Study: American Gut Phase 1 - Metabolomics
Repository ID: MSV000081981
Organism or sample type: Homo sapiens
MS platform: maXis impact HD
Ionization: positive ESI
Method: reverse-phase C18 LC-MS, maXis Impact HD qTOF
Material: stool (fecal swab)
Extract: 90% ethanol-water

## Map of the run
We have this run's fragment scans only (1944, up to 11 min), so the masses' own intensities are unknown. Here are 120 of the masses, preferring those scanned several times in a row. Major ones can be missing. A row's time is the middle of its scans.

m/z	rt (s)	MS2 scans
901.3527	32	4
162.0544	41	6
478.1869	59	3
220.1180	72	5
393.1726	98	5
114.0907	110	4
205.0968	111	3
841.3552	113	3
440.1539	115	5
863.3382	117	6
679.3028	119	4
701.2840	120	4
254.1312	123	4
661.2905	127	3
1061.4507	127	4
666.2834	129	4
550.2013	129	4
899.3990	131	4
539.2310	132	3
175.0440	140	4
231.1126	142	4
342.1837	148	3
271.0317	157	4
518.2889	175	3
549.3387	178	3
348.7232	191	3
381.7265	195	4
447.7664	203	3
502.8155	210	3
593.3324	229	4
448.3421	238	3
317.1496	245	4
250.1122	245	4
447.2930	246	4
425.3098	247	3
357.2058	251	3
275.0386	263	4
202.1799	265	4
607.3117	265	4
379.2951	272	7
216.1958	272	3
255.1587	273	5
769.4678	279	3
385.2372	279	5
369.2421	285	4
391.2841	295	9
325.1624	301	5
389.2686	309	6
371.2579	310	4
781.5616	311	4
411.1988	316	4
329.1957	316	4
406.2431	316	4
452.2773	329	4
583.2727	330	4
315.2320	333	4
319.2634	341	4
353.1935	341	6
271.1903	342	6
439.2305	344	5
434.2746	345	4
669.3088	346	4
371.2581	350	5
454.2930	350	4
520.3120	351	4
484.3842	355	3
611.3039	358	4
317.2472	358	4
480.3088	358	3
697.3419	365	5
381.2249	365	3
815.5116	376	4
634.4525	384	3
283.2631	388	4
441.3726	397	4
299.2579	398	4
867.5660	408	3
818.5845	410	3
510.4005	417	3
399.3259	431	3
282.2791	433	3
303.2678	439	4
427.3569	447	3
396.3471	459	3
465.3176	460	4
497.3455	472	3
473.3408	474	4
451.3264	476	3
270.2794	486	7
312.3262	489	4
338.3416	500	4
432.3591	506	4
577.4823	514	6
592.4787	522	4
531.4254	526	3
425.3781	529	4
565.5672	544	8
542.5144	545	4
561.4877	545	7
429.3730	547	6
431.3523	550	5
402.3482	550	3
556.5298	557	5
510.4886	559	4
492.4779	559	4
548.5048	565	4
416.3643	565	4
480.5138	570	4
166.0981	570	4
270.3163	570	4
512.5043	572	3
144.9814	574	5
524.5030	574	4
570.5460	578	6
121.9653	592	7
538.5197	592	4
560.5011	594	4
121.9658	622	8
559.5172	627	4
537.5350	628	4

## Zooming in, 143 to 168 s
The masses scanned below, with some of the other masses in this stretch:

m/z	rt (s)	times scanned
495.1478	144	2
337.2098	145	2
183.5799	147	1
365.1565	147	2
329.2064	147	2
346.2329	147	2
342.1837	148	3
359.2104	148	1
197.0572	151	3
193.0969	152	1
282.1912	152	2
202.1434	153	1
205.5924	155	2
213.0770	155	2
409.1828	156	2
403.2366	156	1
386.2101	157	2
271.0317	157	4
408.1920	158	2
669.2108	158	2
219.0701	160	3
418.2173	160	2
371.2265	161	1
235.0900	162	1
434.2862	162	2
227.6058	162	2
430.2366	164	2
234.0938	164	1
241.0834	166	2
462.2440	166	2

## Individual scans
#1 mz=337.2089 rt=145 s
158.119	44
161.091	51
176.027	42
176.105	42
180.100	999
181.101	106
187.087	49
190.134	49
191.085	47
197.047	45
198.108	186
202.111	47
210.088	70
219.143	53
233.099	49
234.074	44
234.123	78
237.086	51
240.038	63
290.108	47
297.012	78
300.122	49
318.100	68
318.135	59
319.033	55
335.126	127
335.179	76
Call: Best ion formula, uncertain: C16H30N2NaO4+. A better scan would help confirm this.
Fragment ions: 180.100 = C8H15NNaO2+; 161.091 = C6H13N2O3+

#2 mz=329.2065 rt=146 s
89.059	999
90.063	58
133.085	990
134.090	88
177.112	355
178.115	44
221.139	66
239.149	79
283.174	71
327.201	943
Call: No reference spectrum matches. Formula: undetermined. By mass alone: 133.085 C6H13O3+, 89.059 C4H9O2+.

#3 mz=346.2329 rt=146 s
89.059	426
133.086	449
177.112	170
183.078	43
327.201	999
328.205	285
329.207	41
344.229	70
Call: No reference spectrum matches. Formula: undetermined. By mass alone: 133.086 C6H13O3+, 89.059 C4H9O2+.

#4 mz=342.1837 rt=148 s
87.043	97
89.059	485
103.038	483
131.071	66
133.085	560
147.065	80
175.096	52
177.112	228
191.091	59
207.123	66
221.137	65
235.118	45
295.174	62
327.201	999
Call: Reads as magnesium adduct ion (MgC18H28N3S+).

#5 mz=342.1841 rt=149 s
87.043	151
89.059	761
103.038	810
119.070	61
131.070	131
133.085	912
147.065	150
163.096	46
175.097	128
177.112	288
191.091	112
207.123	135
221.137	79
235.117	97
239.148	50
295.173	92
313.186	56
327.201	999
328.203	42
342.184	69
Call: Reads as magnesium adduct ion (MgC18H28N3S+).

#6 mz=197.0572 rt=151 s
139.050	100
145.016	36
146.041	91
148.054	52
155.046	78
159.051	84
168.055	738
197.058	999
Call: Best ion formula, uncertain: C11H10NaO2+. This ion alone may not settle the call.
Fragment ions: 197.058 = C11H10NaO2+ (precursor); 168.055 = C10H9NaO+•; 155.046 = C9H8NaO+ (loss of C2H2O)

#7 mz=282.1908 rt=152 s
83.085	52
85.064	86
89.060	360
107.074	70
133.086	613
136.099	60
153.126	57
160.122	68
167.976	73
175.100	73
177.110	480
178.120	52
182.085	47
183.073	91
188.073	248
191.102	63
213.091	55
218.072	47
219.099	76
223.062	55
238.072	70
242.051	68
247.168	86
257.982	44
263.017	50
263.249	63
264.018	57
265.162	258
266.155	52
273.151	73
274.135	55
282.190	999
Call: Best ion formula, uncertain: C12H28NO6+.

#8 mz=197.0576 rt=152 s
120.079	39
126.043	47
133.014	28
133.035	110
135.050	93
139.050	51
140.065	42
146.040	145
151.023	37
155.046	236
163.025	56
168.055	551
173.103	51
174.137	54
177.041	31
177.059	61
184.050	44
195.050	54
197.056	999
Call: Best ion formula, uncertain: C11H10NaO2+. This ion alone may not settle the call.
Fragment ions: 168.055 = C10H9NaO+•; 155.046 = C9H8NaO+ (loss of C2H2O)

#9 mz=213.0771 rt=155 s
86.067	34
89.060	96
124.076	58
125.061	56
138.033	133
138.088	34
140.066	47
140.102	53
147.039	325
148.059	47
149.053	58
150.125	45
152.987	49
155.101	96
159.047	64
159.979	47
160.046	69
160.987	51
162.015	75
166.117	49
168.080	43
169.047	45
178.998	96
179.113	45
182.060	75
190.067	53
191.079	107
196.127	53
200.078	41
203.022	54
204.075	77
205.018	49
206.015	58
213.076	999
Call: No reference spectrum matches. Formula: undetermined. By mass alone: 124.076 C7H10NO+, 89.060 C4H9O2+.

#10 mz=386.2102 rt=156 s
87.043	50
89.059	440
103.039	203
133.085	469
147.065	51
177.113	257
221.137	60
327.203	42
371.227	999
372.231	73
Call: Reads as magnesium adduct ion (MgC13H34N2O9+).

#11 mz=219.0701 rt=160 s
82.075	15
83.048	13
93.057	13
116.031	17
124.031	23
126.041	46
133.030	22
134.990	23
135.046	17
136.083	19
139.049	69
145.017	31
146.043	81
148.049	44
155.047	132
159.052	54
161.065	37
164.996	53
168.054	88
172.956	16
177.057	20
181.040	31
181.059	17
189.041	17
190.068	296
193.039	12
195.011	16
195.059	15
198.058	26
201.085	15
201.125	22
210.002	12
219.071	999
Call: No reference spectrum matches. Formula: undetermined.

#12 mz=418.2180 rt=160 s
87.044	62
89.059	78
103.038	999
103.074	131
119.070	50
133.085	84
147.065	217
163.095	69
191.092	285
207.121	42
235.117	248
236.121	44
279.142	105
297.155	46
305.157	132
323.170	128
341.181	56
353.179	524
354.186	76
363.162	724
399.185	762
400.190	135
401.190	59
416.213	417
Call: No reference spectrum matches. Formula: undetermined. By mass alone: 147.065 C6H11O4+, 103.038 C4H7O3+, 89.059 C4H9O2+, 87.044 C4H7O2+.

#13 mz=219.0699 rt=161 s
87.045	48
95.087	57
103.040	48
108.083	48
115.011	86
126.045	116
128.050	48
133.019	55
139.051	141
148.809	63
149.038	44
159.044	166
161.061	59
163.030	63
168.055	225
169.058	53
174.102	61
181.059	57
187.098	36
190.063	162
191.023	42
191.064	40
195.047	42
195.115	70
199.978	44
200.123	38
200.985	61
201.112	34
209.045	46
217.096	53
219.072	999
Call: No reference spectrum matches. Formula: undetermined.

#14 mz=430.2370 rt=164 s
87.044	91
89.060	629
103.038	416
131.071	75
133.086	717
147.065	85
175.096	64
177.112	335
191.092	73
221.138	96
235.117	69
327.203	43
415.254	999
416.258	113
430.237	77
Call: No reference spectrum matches. Formula: undetermined. By mass alone: 133.086 C6H13O3+, 103.038 C4H7O3+, 89.060 C4H9O2+, 87.044 C4H7O2+.

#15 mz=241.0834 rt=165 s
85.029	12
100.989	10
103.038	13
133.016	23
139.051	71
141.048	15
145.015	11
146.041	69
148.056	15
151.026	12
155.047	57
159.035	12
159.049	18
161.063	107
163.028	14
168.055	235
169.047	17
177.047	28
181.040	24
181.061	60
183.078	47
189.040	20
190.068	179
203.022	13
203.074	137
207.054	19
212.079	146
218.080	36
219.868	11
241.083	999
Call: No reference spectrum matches. Formula: undetermined. Neutral losses: C2H4O2 to 181.061. By mass alone: 168.055 C10H6N3+.

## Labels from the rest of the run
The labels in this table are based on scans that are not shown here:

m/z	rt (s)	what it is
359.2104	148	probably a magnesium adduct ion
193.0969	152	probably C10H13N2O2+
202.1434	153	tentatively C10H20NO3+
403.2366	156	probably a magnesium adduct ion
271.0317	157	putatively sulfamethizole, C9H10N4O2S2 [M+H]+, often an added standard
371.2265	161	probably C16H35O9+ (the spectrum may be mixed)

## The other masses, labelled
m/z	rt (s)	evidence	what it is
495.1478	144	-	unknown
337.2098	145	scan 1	tentatively C16H30N2NaO4+
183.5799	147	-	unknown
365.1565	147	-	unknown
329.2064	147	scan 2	unknown
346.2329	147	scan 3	unknown
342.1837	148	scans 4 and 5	probably a magnesium adduct ion, in a PEG-type series, so probably a contaminant
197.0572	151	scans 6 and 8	tentatively C11H10NaO2+, in a PEG-type series, so probably a contaminant
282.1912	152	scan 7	tentatively C12H28NO6+
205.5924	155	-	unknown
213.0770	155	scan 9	unknown
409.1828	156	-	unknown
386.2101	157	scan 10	probably a magnesium adduct ion, in a PEG-type series, so probably a contaminant
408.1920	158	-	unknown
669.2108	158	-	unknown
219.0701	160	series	probably a PEG-type polymer or detergent, in a series 44.026 Da apart in neutral mass
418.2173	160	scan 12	unknown
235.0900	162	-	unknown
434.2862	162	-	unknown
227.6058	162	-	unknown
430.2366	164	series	probably a PEG-type polymer or detergent, in a series 44.026 Da apart in neutral mass
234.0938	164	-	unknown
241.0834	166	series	probably a PEG-type polymer or detergent, in a series 44.026 Da apart in neutral mass
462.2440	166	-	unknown